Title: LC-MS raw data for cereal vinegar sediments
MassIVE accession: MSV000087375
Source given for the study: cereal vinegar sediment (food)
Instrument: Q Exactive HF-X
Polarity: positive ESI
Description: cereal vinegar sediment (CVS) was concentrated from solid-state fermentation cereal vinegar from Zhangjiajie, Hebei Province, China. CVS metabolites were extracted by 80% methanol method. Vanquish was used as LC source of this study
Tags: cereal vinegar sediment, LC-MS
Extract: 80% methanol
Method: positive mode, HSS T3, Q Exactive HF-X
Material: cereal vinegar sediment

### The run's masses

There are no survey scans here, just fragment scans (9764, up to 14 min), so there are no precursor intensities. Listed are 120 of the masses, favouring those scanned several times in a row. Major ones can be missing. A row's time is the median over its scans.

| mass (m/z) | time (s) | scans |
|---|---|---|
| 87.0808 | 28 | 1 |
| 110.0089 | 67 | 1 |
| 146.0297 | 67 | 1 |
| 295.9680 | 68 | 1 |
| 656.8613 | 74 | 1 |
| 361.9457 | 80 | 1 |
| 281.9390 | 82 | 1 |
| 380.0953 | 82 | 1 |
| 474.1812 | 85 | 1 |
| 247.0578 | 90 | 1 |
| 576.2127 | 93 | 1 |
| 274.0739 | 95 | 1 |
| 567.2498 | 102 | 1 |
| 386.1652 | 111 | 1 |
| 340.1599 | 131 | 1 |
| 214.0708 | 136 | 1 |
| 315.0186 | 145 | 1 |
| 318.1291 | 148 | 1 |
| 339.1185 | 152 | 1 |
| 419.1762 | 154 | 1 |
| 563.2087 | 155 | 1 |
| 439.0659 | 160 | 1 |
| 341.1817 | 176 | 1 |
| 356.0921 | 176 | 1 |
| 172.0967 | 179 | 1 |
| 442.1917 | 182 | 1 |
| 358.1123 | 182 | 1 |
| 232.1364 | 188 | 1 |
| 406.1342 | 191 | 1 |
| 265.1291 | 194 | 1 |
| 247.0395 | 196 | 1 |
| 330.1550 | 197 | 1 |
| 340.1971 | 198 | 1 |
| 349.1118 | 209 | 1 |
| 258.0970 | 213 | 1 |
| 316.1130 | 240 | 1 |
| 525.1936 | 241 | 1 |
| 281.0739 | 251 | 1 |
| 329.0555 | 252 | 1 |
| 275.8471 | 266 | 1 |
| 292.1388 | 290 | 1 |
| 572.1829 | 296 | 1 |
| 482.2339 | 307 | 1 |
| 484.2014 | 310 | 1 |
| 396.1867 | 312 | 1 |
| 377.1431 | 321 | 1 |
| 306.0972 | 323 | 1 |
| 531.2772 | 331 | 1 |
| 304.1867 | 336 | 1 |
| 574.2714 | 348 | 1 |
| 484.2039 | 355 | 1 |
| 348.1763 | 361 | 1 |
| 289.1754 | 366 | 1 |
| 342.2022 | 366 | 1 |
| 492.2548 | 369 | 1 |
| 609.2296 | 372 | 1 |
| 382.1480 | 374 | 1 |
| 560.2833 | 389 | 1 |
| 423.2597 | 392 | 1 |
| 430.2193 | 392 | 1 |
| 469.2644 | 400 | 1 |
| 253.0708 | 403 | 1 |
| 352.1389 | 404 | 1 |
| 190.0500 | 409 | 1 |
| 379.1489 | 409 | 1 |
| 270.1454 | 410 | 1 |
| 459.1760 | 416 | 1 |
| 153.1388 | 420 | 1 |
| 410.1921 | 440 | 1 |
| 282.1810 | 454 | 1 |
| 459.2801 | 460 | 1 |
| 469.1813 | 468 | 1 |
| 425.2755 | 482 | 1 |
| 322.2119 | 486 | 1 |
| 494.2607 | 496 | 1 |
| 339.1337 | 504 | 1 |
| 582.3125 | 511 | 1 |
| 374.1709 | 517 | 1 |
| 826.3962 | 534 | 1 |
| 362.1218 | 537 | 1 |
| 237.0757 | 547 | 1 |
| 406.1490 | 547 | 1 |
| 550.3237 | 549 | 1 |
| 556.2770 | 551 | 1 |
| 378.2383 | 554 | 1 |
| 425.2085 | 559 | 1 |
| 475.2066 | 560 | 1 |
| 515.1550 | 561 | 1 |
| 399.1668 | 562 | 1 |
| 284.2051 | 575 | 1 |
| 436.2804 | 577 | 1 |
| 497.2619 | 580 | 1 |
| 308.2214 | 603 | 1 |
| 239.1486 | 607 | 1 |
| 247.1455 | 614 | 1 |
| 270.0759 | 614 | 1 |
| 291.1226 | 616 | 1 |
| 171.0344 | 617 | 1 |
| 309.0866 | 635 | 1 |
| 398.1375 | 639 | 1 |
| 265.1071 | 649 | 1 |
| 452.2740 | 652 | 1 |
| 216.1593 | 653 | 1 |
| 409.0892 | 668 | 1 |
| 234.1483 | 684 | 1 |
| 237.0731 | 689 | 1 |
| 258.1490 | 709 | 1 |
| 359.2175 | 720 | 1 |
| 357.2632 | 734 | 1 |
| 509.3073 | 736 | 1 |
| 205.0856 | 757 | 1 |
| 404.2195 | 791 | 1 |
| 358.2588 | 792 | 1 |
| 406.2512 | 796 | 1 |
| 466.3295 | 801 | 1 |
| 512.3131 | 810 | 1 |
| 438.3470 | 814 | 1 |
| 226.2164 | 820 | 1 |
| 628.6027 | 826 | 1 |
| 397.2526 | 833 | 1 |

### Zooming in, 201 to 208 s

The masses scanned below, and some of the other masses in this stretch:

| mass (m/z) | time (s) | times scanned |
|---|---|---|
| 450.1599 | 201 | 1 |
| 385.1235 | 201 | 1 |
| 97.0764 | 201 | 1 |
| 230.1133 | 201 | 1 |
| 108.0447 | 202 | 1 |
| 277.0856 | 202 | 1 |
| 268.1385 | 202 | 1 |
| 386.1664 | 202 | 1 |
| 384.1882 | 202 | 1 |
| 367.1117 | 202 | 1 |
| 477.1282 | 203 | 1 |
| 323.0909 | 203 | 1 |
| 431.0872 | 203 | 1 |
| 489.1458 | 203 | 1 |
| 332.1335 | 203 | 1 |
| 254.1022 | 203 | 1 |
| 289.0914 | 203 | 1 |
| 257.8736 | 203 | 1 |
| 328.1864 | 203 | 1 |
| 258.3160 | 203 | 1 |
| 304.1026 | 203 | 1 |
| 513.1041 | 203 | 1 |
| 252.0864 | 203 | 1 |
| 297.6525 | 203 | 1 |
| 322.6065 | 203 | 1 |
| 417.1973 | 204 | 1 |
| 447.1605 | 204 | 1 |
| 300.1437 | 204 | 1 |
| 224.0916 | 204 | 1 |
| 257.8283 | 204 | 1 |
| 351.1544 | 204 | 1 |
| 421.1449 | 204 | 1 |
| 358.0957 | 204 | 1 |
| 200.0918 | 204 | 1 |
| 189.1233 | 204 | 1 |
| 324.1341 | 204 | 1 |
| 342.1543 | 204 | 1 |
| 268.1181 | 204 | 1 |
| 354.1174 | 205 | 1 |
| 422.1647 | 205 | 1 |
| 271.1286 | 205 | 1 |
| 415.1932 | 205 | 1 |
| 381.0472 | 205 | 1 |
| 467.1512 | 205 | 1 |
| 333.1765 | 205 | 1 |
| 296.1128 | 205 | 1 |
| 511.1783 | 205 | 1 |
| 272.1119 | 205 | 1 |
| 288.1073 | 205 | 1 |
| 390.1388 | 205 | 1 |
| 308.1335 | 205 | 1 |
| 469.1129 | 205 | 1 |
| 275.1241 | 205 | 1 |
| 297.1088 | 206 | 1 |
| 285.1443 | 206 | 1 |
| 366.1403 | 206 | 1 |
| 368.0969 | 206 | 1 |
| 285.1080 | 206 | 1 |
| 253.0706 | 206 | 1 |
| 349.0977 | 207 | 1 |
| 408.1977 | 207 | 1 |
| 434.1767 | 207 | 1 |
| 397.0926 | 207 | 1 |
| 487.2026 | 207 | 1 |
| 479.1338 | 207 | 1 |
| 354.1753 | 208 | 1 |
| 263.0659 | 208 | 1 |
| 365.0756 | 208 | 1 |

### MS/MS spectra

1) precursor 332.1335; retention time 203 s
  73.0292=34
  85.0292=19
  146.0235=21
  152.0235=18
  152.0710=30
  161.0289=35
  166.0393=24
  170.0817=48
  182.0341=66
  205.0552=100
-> Tentative composition C14H22NO8+. A better scan would help confirm this. Much of the strong signal is not assigned to this ion.

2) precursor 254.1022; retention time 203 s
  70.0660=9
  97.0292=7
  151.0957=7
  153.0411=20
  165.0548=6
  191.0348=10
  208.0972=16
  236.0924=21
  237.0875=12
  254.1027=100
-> Tentative composition C12H16NO5+. Confidence 0.72.
Fragment ions: m/z 70.0660 C4H8N+; m/z 97.0292 C5H5O2+; m/z 165.0548 C9H9O3+ loss of C3H7NO2; m/z 191.0348 C10H7O4+; m/z 208.0972 C11H14NO3+ loss of CH2O2; m/z 236.0924 C12H14NO4+ loss of H2O; m/z 254.1027 C12H16NO5+ (precursor)

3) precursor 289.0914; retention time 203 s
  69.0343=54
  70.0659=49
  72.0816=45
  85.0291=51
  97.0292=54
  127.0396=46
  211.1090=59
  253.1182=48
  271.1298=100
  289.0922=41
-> Losses from the precursor: C6H10O5 to 127.0396. Low-mass fragments fit 127.0396 C6H7O3+, 97.0292 C5H5O2+, 85.0291 C4H5O2+, 72.0816 C4H10N+, 70.0659 C4H8N+, 69.0343 C4H5O+.

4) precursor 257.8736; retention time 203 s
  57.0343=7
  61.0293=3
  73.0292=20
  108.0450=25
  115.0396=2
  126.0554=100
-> Low-mass fragments fit 57.0343 C3H5O+.

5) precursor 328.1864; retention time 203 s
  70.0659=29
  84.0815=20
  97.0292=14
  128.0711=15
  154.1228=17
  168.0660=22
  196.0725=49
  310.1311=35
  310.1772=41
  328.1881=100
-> Tentative composition C15H26N3O5+. Confidence 0.72.
Fragment ions: m/z 70.0659 C4H8N+; m/z 84.0815 C5H10N+; m/z 97.0292 C5H5O2+; m/z 128.0711 C6H10NO2+; m/z 154.1228 C9H16NO+; m/z 168.0660 C8H10NO3+; m/z 196.0725 C8H10N3O3+; m/z 310.1772 C15H24N3O4+ loss of H2O; m/z 328.1881 C15H26N3O5+ (precursor)

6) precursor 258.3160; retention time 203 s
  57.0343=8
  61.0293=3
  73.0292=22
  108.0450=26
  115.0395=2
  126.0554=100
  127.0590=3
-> Low-mass fragments fit 57.0343 C3H5O+.

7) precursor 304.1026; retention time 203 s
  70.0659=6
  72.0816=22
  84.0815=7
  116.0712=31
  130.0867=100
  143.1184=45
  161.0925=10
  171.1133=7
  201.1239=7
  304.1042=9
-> Low-mass fragments fit 161.0925 C6H13N2O3+, 130.0867 C6H12NO2+, 116.0712 C5H10NO2+, 84.0815 C5H10N+, 72.0816 C4H10N+, 70.0659 C4H8N+.

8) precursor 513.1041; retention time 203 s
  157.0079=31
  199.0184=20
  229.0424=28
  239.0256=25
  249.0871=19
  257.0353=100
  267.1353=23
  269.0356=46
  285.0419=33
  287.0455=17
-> No confident match or formula.

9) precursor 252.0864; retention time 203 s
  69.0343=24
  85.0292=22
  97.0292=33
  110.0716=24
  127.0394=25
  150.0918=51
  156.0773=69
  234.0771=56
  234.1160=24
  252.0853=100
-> Losses from the precursor: H2O to 234.0771. Low-mass fragments fit 156.0773 C6H10N3O2+, 150.0918 C9H12NO+, 127.0394 C6H7O3+, 110.0716 C5H8N3+, 97.0292 C5H5O2+, 85.0292 C4H5O2+, 69.0343 C4H5O+.

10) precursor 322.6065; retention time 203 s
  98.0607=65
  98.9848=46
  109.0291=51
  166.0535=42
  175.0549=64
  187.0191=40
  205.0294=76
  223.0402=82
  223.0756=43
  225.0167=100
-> Low-mass fragments fit 109.0291 C6H5O2+, 98.0607 C5H8NO+.

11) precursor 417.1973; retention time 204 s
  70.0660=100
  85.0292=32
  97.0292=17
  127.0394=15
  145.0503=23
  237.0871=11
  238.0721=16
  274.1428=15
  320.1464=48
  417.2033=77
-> Formula candidates: C17H29N4O8+, score 0.73. If right, neutral C17H28N4O8, [M+H]+. Under C17H29N4O8+: peaks explained: 320.1464 C12H22N3O7+, 238.0721 C11H12NO5+, 145.0503 C6H9O4+, 127.0394 C6H7O3+, 97.0292 C5H5O2+, 85.0292 C4H5O2+, 70.0660 C4H8N+.

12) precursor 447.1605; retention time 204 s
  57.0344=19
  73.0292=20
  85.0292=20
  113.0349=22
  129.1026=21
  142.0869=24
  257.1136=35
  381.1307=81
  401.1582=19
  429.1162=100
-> Tentative composition C18H27N2O11+. Confidence 0.57.
Fragment ions: m/z 57.0344 C3H5O+; m/z 73.0292 C3H5O2+; m/z 85.0292 C4H5O2+; m/z 113.0349 C4H5N2O2+; m/z 129.1026 C6H13N2O+; m/z 142.0869 C7H12NO2+; m/z 257.1136 C11H17N2O5+; m/z 381.1307 C17H21N2O8+; m/z 401.1582 C17H25N2O9+ loss of CH2O2

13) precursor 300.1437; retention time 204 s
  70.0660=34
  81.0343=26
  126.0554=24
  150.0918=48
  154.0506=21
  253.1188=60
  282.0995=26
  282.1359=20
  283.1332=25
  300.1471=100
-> Tentative composition C14H22NO6+. Confidence 0.72.
Fragment ions: m/z 70.0660 C4H8N+; m/z 81.0343 C5H5O+; m/z 126.0554 C6H8NO2+; m/z 150.0918 C9H12NO+; m/z 154.0506 C7H8NO3+; m/z 282.1359 C14H20NO5+ loss of H2O; m/z 300.1471 C14H22NO6+ (precursor)

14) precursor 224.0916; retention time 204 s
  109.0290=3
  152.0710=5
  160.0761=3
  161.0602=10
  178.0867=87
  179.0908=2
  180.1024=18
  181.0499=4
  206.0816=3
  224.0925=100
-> Ion formula C11H14NO4+; adduct and structure open. Confidence 1.00.
Fragment ions: m/z 152.0710 C8H10NO2+ loss of C3H4O2; m/z 161.0602 C10H9O2+ loss of CH5NO2; m/z 178.0867 C10H12NO2+ loss of CH2O2; m/z 180.1024 C10H14NO2+ loss of CO2; m/z 181.0499 C9H9O4+ loss of C2H5N; m/z 224.0925 C11H14NO4+ (precursor)

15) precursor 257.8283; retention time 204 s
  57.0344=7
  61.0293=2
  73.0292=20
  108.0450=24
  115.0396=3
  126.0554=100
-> Unknown.

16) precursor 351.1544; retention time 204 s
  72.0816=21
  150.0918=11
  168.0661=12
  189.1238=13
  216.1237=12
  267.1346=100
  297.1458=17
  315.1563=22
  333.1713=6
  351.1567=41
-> Tentative composition C17H23N2O6+. Another ion of the same compound would help confirm this. Confidence 0.72.
Fragment ions: m/z 72.0816 C4H10N+; m/z 150.0918 C9H12NO+; m/z 168.0661 C8H10NO3+; m/z 189.1238 C8H17N2O3+; m/z 216.1237 C10H18NO4+; m/z 267.1346 C13H19N2O4+ loss of C4H4O2; m/z 297.1458 C14H21N2O5+ loss of C3H2O; m/z 351.1567 C17H23N2O6+ (precursor)

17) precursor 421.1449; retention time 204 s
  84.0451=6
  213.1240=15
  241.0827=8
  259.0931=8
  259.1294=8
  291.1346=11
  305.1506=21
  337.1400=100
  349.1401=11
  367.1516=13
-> Low-mass fragments fit 84.0451 C4H6NO+.

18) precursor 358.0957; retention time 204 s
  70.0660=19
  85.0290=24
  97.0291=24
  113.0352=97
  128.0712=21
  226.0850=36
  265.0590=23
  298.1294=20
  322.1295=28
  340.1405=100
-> Low-mass fragments fit 128.0712 C6H10NO2+, 113.0352 C4H5N2O2+, 97.0291 C5H5O2+, 85.0290 C4H5O2+, 70.0660 C4H8N+.

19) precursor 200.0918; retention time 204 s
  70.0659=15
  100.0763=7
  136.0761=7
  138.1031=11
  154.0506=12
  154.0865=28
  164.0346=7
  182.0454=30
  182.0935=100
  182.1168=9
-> Tentative composition C9H14NO4+.

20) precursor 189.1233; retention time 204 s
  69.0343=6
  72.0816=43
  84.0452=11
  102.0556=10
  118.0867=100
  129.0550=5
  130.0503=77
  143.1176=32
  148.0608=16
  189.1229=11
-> C8H17N2O3+; most likely C8H16N2O3 as [M+H]+. No structure assigned. Confidence 0.73.
Fragment ions: m/z 69.0343 C4H5O+; m/z 72.0816 C4H10N+; m/z 84.0452 C4H6NO+; m/z 102.0556 C4H8NO2+ loss of C4H9NO; m/z 118.0867 C5H12NO2+ loss of C3H5NO; m/z 129.0550 C6H9O3+ loss of C2H8N2; m/z 130.0503 C5H8NO3+ loss of C3H9N; m/z 143.1176 C7H15N2O+ loss of CH2O2; m/z 189.1229 C8H17N2O3+ (precursor)

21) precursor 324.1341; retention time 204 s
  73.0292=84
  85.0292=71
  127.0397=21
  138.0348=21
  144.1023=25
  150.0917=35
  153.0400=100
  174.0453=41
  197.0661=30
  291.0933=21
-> Low-mass fragments fit 150.0917 C9H12NO+, 144.1023 C7H14NO2+, 127.0397 C6H7O3+, 85.0292 C4H5O2+, 73.0292 C3H5O2+.

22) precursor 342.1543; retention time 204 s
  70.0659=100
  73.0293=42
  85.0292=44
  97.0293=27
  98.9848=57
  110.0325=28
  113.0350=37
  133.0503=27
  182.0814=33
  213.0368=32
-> Low-mass fragments fit 133.0503 C5H9O4+, 113.0350 C4H5N2O2+, 97.0293 C5H5O2+, 85.0292 C4H5O2+, 73.0293 C3H5O2+, 70.0659 C4H8N+.

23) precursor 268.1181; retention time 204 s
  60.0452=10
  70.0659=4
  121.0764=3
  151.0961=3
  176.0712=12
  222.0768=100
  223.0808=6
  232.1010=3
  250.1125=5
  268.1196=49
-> Tentative composition C13H18NO5+. A better scan would help confirm this. Confidence 0.71.
Fragment ions: m/z 60.0452 C2H6NO+; m/z 70.0659 C4H8N+; m/z 176.0712 C10H10NO2+ loss of C3H8O3; m/z 222.0768 C11H12NO4+ loss of C2H6O; m/z 268.1196 C13H18NO5+ (precursor)

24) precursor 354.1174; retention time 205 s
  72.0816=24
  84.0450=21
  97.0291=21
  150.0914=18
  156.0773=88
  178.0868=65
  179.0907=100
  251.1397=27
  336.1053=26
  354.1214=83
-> Losses from the precursor: C6H8O6 to 178.0868. Low-mass fragments fit 156.0773 C6H10N3O2+, 97.0291 C5H5O2+, 84.0450 C4H6NO+, 72.0816 C4H10N+.

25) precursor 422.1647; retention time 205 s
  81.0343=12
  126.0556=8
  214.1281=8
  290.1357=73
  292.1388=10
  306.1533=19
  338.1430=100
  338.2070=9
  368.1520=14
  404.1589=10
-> Low-mass fragments fit 126.0556 C6H8NO2+, 81.0343 C5H5O+.

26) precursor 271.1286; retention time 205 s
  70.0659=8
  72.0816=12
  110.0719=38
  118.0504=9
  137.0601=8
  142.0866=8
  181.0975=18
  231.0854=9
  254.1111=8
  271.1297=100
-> Tentative composition C12H19N2O5+. Confidence 0.56.
Fragment ions: m/z 70.0659 C4H8N+; m/z 72.0816 C4H10N+; m/z 118.0504 C4H8NO3+; m/z 137.0601 C8H9O2+; m/z 142.0866 C7H12NO2+; m/z 181.0975 C9H13N2O2+ loss of C3H6O3; m/z 271.1297 C12H19N2O5+ (precursor)

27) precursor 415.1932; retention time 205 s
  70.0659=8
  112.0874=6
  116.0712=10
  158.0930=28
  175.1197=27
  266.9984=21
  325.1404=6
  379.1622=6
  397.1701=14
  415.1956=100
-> Low-mass fragments fit 158.0930 C6H12N3O2+, 116.0712 C5H10NO2+, 112.0874 C5H10N3+, 70.0659 C4H8N+.

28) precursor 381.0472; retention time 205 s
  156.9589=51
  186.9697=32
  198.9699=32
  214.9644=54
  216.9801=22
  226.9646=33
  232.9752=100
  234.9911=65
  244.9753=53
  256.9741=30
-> Losses from the precursor: C6H10O4 to 234.9911. Formula candidates: C12H14N4NaO7S+, score 0.09.

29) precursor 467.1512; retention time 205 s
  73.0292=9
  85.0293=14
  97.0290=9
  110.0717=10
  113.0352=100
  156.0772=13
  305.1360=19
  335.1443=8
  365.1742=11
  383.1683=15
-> Low-mass fragments fit 156.0772 C6H10N3O2+, 113.0352 C4H5N2O2+, 110.0717 C5H8N3+, 97.0290 C5H5O2+, 85.0293 C4H5O2+, 73.0292 C3H5O2+.

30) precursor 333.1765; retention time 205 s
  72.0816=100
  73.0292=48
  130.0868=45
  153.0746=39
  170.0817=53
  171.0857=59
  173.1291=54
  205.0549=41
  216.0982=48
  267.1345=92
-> Low-mass fragments fit 173.1291 C8H17N2O2+, 170.0817 C8H12NO3+, 130.0868 C6H12NO2+, 73.0292 C3H5O2+, 72.0816 C4H10N+.

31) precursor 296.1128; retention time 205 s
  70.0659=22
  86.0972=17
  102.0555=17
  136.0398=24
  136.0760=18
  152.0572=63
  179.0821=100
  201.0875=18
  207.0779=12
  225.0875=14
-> Tentative composition C14H18NO6+. Much of the strong signal is not assigned to this ion.

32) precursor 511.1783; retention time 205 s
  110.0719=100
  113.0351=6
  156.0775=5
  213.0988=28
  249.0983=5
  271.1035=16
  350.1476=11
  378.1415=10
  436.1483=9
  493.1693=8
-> C20H27N6O10+; most likely C20H26N6O10 as [M+H]+. No structure assigned. Confidence 0.79.
Fragment ions: m/z 110.0719 C5H8N3+; m/z 113.0351 C4H5N2O2+; m/z 156.0775 C6H10N3O2+; m/z 249.0983 C10H17O7+; m/z 271.1035 C9H19O9+; m/z 350.1476 C15H20N5O5+; m/z 436.1483 C18H22N5O8+ loss of C2H5NO2; m/z 493.1693 C20H25N6O9+ loss of H2O

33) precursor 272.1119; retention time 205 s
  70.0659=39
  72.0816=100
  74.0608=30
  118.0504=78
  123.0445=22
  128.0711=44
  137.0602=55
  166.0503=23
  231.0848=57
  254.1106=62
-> Low-mass fragments fit 128.0711 C6H10NO2+, 123.0445 C7H7O2+, 118.0504 C4H8NO3+, 74.0608 C3H8NO+, 72.0816 C4H10N+, 70.0659 C4H8N+.

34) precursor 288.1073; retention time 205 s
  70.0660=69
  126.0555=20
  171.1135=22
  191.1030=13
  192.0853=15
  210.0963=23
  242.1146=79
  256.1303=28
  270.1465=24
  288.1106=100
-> Ion formula C12H18NO7+; adduct and structure open. Possibly formed in the source.

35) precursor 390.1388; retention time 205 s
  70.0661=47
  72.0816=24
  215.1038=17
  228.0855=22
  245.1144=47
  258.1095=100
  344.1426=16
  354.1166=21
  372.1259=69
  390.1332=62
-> Low-mass fragments fit 72.0816 C4H10N+.

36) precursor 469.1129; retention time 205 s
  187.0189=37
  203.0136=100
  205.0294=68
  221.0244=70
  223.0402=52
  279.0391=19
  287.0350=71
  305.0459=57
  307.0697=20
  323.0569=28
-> Losses from the precursor: C6H10O4 to 323.0569.

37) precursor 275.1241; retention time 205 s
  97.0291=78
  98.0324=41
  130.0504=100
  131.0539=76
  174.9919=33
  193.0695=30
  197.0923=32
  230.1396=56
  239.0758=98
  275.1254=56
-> Tentative composition C11H19N2O6+.

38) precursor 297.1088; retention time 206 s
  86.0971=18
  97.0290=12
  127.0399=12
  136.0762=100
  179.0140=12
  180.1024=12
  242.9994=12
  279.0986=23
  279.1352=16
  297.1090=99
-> Losses from the precursor: H2O to 279.0986. Formula candidates: C13H17N2O6+, score 0.71. If right, neutral C13H16N2O6, [M+H]+. Under C13H17N2O6+: assigned ions: 279.0986 C13H15N2O5+, 180.1024 C10H14NO2+, 136.0762 C8H10NO+, 127.0399 C6H7O3+, 97.0290 C5H5O2+, 86.0971 C5H12N+.

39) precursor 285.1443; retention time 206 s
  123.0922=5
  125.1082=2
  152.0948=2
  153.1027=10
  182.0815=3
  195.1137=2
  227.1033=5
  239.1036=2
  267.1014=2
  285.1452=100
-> Ion formula C13H21N2O5+; adduct and structure open. Confidence 0.96.
Fragment ions: m/z 123.0922 C7H11N2+; m/z 125.1082 C7H13N2+; m/z 152.0948 C8H12N2O+•; m/z 153.1027 C8H13N2O+; m/z 182.0815 C9H12NO3+; m/z 195.1137 C10H15N2O2+ loss of C3H6O3; m/z 227.1033 C10H15N2O4+ loss of C3H6O; m/z 239.1036 C11H15N2O4+ loss of C2H6O; m/z 285.1452 C13H21N2O5+ (precursor)

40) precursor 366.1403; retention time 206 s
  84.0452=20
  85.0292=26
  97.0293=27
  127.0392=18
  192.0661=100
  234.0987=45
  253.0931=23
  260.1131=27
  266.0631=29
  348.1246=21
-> Losses from the precursor: C5H8O4 to 234.0987. Low-mass fragments fit 127.0392 C6H7O3+, 97.0293 C5H5O2+, 85.0292 C4H5O2+, 84.0452 C4H6NO+. Formula candidates: C15H28NO5S2+, score 0.10.

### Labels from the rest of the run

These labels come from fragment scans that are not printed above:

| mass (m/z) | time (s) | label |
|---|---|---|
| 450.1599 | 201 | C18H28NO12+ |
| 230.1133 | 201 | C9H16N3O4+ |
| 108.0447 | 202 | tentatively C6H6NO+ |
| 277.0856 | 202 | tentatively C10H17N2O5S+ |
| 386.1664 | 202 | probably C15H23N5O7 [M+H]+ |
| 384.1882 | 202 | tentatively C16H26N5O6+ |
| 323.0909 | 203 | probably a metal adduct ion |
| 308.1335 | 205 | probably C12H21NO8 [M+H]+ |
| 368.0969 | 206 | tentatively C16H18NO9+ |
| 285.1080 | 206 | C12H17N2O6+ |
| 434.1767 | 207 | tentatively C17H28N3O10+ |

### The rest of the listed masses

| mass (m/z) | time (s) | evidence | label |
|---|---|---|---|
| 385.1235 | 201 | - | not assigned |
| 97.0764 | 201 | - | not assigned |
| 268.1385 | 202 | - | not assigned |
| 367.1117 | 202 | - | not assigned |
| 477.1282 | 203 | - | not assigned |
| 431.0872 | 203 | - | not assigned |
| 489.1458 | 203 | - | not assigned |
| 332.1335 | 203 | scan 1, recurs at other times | tentatively C14H22NO8+ (the spectrum may be mixed) (perhaps background, or a peak's tail) |
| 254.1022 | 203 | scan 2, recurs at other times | tentatively C12H16NO5+ (perhaps background, or a peak's tail) |
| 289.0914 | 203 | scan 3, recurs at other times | not assigned (perhaps background, or a peak's tail) |
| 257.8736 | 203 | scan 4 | not assigned |
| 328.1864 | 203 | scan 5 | tentatively C15H26N3O5+ |
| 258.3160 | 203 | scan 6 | not assigned |
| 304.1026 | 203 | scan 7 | not assigned |
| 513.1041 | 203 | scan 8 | not assigned |
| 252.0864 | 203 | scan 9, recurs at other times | not assigned (perhaps background, or a peak's tail) |
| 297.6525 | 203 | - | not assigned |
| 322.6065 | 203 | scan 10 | not assigned |
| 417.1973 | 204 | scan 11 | not assigned |
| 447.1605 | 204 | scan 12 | tentatively C18H27N2O11+ |
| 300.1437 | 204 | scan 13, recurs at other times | tentatively C14H22NO6+ (perhaps background, or a peak's tail) |
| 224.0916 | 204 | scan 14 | C11H14NO4+ |
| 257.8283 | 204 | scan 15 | not assigned |
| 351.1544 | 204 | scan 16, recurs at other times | tentatively C17H23N2O6+ (perhaps background, or a peak's tail) |
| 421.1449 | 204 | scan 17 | not assigned |
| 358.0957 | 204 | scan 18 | not assigned |
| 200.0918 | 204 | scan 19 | tentatively C9H14NO4+ |
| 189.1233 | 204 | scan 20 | probably C8H16N2O3 [M+H]+ |
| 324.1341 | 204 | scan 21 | not assigned |
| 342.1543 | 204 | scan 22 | not assigned |
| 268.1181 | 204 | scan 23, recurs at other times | tentatively C13H18NO5+ (perhaps background, or a peak's tail) |
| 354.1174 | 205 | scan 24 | not assigned |
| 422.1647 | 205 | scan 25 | not assigned |
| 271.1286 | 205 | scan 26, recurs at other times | tentatively C12H19N2O5+ (perhaps background, or a peak's tail) |
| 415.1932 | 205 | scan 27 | not assigned |
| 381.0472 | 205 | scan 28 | not assigned |
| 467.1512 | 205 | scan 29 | not assigned |
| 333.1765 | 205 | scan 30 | not assigned |
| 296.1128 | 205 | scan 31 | tentatively C14H18NO6+ (the spectrum may be mixed) |
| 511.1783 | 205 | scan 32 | probably C20H26N6O10 [M+H]+ |
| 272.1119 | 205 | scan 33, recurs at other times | not assigned (perhaps background, or a peak's tail) |
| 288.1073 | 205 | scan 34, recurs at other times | probably C12H18NO7+ (perhaps background, or a peak's tail) |
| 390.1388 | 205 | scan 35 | not assigned |
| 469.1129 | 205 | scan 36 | not assigned |
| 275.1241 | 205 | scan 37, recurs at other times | tentatively C11H19N2O6+ (perhaps background, or a peak's tail) |
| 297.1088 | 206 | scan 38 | not assigned |
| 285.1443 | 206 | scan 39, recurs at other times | C13H21N2O5+ (perhaps background, or a peak's tail) |
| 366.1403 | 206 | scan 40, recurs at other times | not assigned (perhaps background, or a peak's tail) |
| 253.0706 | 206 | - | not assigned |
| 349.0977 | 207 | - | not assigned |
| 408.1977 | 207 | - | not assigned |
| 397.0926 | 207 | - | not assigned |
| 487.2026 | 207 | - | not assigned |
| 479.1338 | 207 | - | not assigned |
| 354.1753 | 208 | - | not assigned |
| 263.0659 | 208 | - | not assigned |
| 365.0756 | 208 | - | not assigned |